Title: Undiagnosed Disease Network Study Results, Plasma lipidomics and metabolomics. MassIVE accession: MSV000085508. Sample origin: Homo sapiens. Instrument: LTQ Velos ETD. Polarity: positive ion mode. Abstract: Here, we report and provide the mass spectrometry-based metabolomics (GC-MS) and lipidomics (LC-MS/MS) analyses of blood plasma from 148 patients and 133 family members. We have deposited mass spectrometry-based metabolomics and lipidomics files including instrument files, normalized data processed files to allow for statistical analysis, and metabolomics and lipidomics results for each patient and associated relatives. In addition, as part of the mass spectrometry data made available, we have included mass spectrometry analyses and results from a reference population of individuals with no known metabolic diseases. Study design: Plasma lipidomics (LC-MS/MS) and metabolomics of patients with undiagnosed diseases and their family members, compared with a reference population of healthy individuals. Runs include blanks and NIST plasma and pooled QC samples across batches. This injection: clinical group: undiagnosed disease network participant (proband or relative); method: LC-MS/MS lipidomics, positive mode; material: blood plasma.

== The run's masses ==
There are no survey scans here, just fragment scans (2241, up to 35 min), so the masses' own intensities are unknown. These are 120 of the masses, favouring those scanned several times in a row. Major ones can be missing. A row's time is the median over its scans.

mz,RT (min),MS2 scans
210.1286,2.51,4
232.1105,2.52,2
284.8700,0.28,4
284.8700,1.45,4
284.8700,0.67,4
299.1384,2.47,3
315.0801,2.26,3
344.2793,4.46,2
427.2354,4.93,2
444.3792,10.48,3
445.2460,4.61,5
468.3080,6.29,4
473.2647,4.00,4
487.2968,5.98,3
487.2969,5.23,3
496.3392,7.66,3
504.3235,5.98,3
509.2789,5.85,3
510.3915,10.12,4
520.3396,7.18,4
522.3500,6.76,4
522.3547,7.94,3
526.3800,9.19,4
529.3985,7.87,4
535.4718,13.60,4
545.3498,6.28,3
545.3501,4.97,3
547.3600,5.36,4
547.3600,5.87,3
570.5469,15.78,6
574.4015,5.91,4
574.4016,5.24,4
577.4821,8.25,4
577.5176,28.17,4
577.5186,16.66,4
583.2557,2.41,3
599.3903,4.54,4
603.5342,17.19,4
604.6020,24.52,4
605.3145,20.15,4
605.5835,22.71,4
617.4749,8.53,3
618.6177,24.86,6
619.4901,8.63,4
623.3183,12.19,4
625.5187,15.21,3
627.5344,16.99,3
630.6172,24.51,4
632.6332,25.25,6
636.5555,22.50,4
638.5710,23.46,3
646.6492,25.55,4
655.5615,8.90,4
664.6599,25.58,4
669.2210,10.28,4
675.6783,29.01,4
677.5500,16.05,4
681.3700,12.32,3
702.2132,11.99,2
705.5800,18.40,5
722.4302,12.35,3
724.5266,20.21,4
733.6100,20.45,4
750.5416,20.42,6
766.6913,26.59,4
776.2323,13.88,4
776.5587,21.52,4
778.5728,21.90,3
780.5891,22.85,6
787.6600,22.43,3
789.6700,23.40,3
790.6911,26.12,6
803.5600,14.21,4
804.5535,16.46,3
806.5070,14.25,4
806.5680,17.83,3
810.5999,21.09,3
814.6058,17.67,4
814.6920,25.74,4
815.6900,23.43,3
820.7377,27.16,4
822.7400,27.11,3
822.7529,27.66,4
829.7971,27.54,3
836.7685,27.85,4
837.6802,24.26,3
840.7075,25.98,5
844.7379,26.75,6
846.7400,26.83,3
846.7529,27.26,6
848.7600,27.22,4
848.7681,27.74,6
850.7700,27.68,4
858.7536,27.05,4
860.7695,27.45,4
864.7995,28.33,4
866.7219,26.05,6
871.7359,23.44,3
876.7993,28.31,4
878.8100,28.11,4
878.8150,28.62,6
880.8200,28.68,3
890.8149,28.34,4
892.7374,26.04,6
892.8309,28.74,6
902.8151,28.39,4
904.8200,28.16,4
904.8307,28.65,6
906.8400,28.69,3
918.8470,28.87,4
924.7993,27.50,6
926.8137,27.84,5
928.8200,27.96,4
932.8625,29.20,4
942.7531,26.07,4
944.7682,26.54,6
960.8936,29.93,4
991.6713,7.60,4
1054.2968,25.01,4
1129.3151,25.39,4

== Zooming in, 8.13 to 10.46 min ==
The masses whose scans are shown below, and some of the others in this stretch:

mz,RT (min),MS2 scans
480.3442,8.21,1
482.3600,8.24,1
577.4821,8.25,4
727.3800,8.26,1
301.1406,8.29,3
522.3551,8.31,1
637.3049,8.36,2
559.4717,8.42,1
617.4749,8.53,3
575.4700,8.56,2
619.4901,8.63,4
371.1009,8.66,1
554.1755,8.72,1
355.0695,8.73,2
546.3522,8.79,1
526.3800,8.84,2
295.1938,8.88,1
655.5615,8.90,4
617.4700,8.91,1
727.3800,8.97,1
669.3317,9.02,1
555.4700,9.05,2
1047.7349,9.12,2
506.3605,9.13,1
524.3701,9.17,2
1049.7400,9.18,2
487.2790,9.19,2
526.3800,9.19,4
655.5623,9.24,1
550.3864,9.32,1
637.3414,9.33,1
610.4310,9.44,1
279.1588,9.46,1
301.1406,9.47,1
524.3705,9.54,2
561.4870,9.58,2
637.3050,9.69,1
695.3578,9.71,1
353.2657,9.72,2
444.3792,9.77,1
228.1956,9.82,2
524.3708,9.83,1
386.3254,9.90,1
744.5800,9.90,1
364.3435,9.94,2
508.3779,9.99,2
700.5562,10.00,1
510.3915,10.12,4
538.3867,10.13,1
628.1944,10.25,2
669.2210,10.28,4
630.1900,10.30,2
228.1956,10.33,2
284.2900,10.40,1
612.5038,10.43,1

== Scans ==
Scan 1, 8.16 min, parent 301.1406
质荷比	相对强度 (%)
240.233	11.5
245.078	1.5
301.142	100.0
The ion is C16H22NaO4+. This ion alone may not settle the call.

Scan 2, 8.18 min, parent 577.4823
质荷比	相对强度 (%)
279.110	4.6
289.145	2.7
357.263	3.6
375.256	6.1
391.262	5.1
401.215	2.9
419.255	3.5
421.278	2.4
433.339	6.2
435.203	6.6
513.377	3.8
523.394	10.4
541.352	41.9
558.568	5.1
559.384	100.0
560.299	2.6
The ion is C36H65O5+. This scan alone may not settle the call. Some main peaks are unassigned, so the spectrum may be mixed.

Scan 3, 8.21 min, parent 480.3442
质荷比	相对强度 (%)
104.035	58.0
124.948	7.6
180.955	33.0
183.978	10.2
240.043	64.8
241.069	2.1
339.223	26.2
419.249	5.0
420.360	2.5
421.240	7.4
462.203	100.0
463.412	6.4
Best ion formula, uncertain: C24H51NO6P+. This scan alone may not settle the call.

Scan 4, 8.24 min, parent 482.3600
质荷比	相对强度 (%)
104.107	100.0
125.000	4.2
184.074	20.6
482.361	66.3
Probably LPC O-16:0, C24H52NO6P, as [M+H]+.
Fragment ions: 104.107: C5H14NO+ | 125.000: C2H6O4P+ | 184.074: C5H15NO4P+ | 482.361: C24H53NO6P+ (precursor)

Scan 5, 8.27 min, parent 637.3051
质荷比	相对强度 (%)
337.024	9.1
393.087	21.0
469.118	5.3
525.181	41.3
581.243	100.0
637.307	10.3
Losses from the precursor: C4H8 to 581.243. Formula candidates: C29H49O15+ 0.78. Top candidate: [M+H]+ of C29H48O15. Under C29H49O15+: fragments: 581.243 C25H41O15+, 525.181 C21H33O15+, 469.118 C17H25O15+, 393.087 C11H21O15+. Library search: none.

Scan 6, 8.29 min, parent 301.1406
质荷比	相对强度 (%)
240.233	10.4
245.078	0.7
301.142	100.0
Best ion formula, uncertain: C16H22NaO4+. This ion alone may not settle the call.

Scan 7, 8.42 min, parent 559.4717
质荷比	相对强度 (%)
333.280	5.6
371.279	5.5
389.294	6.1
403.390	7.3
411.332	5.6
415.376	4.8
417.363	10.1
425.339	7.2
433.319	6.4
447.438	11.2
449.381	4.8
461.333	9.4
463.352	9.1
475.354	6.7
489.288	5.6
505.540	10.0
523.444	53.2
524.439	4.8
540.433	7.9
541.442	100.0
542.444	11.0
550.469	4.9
The ion is C36H63O4+. This scan alone may not settle the call.

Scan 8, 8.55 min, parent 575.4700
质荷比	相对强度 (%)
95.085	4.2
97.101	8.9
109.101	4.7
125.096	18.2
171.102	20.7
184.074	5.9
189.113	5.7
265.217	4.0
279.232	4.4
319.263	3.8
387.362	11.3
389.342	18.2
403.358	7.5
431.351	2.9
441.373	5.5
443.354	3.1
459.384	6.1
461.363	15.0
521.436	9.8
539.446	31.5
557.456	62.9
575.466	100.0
Fragments with one fitting formula: 171.102 C9H15O3+, 125.096 C8H13O+, 109.101 C8H13+, 97.101 C7H13+, 95.085 C7H11+. Formula: undetermined. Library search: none.

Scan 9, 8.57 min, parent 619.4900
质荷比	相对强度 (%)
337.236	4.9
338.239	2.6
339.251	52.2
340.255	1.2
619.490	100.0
Best ion formula, uncertain: C36H68NaO6+.
Fragment ions: 337.236: C18H34NaO4+ | 339.251: C18H36NaO4+ | 619.490: C36H68NaO6+ (precursor)

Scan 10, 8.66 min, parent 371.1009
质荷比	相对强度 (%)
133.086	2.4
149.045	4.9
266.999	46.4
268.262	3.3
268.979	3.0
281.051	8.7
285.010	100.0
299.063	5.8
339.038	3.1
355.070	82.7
Likely siloxane background ion. This scan alone may not settle the call.

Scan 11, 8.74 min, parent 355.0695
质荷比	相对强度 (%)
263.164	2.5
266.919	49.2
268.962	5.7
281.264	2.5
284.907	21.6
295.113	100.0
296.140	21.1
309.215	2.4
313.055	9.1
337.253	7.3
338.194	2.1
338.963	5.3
Likely siloxane background ion. This scan alone may not settle the call.

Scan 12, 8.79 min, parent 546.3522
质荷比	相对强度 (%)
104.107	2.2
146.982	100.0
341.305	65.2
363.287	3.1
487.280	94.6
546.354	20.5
Probably LPC 18:0, C26H54NO7P, as [M+Na]+.
Fragment ions: 146.982: C2H5NaO4P+ | 341.305: C21H41O3+ | 487.280: C23H45NaO7P+ (C3H9N lost) | 546.354: C26H54NNaO7P+ (precursor)

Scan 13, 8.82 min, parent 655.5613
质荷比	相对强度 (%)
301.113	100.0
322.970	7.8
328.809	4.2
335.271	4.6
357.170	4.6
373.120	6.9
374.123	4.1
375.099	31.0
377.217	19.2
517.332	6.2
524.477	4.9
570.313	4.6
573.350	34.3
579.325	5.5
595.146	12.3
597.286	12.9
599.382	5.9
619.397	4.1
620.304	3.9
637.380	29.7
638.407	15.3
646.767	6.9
Best ion formula, uncertain: C38H75N2O6+. This scan alone may not settle the call. Some main peaks are unassigned, so the spectrum may be mixed.

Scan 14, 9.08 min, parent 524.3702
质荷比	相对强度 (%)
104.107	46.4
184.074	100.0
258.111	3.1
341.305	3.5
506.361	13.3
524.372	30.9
Lipid: LPC 18:0 (C26H54NO7P, [M+H]+).
Fragment ions: 104.107: C5H14NO+ | 184.074: C5H15NO4P+ | 506.361: C26H53NO6P+ (H2O lost) | 524.372: C26H55NO7P+ (precursor)

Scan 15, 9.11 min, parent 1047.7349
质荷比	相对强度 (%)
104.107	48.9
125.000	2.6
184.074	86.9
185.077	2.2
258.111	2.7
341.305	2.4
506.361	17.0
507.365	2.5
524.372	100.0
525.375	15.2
Elutes with scan 14, and together they fit one molecule, C26H54NO7P, as [M+H]+ there and [2M+H]+ here. So this ion is probably C52H109N2O14P2+.
Fragment ions: 104.107: C5H14NO+ | 184.074: C5H15NO4P+ | 506.361: C26H53NO6P+

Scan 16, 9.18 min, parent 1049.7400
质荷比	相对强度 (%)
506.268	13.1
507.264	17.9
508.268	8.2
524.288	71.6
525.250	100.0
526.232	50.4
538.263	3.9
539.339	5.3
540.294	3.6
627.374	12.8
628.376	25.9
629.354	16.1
Best ion formula, uncertain: C52H109N2O14P2+. What was isolated is the M+2 isotope of that ion.

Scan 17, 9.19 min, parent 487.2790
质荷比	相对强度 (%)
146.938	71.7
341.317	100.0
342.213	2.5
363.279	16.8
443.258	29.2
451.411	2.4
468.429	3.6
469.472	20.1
Best ion formula, uncertain: C23H45NaO7P+. This scan alone may not settle the call. Some main peaks are unassigned, so the spectrum may be mixed.

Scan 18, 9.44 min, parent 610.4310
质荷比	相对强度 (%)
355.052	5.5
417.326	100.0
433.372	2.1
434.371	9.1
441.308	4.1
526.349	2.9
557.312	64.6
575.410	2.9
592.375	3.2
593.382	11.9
The ion is C34H60NO8+. This scan alone may not settle the call.

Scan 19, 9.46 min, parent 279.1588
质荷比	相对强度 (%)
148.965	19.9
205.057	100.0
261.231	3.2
The ion is C16H23O4+. This scan alone may not settle the call. Some main peaks are unassigned, so the spectrum may be mixed.

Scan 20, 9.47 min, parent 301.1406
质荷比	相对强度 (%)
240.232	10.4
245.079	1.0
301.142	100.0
Best ion formula, uncertain: C16H22NaO4+. This scan alone may not settle the call.

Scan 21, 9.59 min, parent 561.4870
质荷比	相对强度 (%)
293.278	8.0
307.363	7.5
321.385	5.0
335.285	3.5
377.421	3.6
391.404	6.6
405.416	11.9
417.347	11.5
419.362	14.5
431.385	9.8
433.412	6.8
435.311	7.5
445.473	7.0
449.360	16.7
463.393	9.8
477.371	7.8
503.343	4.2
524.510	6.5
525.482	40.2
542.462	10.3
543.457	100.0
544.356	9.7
The ion is C36H65O4+. This scan alone may not settle the call. Some main peaks are unassigned, so the spectrum may be mixed.

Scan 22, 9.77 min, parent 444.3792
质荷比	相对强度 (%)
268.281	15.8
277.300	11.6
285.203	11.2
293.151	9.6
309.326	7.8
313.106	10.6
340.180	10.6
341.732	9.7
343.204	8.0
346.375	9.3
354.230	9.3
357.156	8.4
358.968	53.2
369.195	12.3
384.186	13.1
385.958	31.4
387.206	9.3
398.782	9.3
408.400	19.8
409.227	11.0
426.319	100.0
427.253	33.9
Best ion formula, uncertain: C24H50N3O4+. This scan alone may not settle the call. Some main peaks are unassigned, so the spectrum may be mixed.

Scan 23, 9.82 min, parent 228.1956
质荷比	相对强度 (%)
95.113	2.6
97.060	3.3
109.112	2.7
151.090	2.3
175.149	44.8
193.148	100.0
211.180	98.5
Best ion formula, uncertain: C13H26NO2+. This scan alone may not settle the call. Some main peaks are unassigned, so the spectrum may be mixed.

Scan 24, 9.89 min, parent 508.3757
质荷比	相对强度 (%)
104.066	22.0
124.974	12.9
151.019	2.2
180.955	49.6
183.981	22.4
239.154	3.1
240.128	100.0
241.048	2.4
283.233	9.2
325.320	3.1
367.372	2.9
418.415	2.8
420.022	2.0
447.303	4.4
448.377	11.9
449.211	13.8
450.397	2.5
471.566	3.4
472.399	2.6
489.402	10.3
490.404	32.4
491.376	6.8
Best ion formula, uncertain: C26H55NO6P+.

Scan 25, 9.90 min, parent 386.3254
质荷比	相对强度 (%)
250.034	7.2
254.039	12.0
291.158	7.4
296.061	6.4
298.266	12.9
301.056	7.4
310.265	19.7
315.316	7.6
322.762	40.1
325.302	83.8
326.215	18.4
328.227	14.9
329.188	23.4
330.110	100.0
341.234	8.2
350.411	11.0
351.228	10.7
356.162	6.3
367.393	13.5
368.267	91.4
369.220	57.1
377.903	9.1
Best ion formula, uncertain: C22H44NO4+. This scan alone may not settle the call. Some main peaks are unassigned, so the spectrum may be mixed.

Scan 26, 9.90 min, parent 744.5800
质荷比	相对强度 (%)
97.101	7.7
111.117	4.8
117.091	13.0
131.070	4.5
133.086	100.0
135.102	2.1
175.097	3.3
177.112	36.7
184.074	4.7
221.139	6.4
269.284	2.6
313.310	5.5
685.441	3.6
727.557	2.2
Tentatively CCCCCCCCCCCCCCCCOCCOCCOCCOCCOCCOCCOCCOCCOCCOCCOCCO or a related isomer (C38H78O12, [M+NH4]+). Class: Organooxygen compounds.
Fragment ions: 97.101: C7H13+ | 111.117: C8H15+ | 117.091: C6H13O2+ | 131.070: C6H11O3+ | 133.086: C6H13O3+ | 177.112: C8H17O4+ | 221.139: C10H21O5+ | 313.310: C20H41O2+

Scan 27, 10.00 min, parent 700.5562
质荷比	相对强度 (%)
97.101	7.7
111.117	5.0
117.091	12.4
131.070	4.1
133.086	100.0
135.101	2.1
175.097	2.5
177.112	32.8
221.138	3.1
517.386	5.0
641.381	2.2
Likely formula C36H74O11 ([M+NH4]+, ion C36H78NO11+). Class: Organooxygen compounds.
Fragment ions: 97.101: C7H13+ | 111.117: C8H15+ | 117.091: C6H13O2+ | 131.070: C6H11O3+ | 133.086: C6H13O3+ | 177.112: C8H17O4+
Ranked candidates for C36H74O11 [M+NH4]+: CCCCCCCCCCCCCCCCOCCOCCOCCOCCOCCOCCOCCOCCOCCOCCO: 0.50 | something else: 0.50

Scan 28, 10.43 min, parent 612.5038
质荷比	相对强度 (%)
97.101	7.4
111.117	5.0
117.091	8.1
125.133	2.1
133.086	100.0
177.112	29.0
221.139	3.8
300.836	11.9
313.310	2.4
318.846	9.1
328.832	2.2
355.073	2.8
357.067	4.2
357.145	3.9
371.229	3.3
Likely formula C32H66O9 ([M+NH4]+, ion C32H70NO9+). Class: Organooxygen compounds.
Fragment ions: 97.101: C7H13+ | 111.117: C8H15+ | 117.091: C6H13O2+
Ranked candidates for C32H66O9 [M+NH4]+: CCCCCCCCCCCCCCCCOCCOCCOCCOCCOCCOCCOCCOCCO: 0.50 | something else: 0.50

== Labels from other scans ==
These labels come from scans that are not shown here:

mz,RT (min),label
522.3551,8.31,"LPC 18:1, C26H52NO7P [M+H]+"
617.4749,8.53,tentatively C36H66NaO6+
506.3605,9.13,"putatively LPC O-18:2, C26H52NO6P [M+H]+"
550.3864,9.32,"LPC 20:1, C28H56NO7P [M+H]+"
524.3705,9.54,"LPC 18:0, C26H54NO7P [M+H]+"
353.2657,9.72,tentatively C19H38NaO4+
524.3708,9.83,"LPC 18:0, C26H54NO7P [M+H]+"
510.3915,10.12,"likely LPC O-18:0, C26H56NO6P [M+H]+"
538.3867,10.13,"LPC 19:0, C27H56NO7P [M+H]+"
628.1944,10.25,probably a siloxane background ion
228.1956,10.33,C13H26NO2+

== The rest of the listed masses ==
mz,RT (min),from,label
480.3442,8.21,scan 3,tentatively C24H51NO6P+
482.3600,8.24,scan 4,"likely LPC O-16:0, C24H52NO6P [M+H]+"
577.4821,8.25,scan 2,probably C36H65O5+ (the spectrum may be mixed)
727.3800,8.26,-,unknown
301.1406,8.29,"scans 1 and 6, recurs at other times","probably C16H22NaO4+ (perhaps background, or a peak's tail)"
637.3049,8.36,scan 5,unknown
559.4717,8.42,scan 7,probably C36H63O4+
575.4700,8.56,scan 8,unknown
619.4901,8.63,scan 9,tentatively C36H68NaO6+
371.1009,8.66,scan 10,probably a siloxane background ion
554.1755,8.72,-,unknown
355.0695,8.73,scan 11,probably a siloxane background ion
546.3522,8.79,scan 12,"likely LPC 18:0, C26H54NO7P [M+Na]+"
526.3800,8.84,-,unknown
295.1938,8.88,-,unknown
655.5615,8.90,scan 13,tentatively C38H75N2O6+ (the spectrum may be mixed)
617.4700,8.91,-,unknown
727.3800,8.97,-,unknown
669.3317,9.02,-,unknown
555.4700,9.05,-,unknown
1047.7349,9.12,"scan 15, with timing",probably [2M+H]+ of the molecule that gives 524.3701 (LPC 18:0)
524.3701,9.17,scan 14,"LPC 18:0, C26H54NO7P [M+H]+"
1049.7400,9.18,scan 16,perhaps an isotope peak of C52H109N2O14P2+
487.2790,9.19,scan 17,tentatively C23H45NaO7P+ (the spectrum may be mixed)
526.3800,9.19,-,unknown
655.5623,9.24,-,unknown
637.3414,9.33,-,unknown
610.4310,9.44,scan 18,probably C34H60NO8+
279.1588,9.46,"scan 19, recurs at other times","probably C16H23O4+ (the spectrum may be mixed) (perhaps background, or a peak's tail)"
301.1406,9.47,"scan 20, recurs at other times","tentatively C16H22NaO4+ (perhaps background, or a peak's tail)"
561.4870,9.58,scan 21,probably C36H65O4+ (the spectrum may be mixed)
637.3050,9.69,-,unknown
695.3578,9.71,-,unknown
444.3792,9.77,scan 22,tentatively C24H50N3O4+ (the spectrum may be mixed)
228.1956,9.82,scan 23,tentatively C13H26NO2+ (the spectrum may be mixed)
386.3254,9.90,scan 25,tentatively C22H44NO4+ (the spectrum may be mixed)
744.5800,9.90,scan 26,"tentatively CCCCCCCCCCCCCCCCOCCOCCOCCOCCOCCOCCOCCOCCOCCOCCOCCO or an isomer, C38H78O12 [M+NH4]+, usually a lab contaminant"
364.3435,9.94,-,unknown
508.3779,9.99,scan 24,tentatively C26H55NO6P+
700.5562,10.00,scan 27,probably C36H74O11 [M+NH4]+
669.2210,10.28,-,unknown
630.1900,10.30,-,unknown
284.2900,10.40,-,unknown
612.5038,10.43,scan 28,probably C32H66O9 [M+NH4]+

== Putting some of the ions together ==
- At 9.17 min, 2 masses probably come from one molecule, LPC 18:0 (C26H54NO7P): 524.3701 [M+H]+ and 1047.7349 [2M+H]+.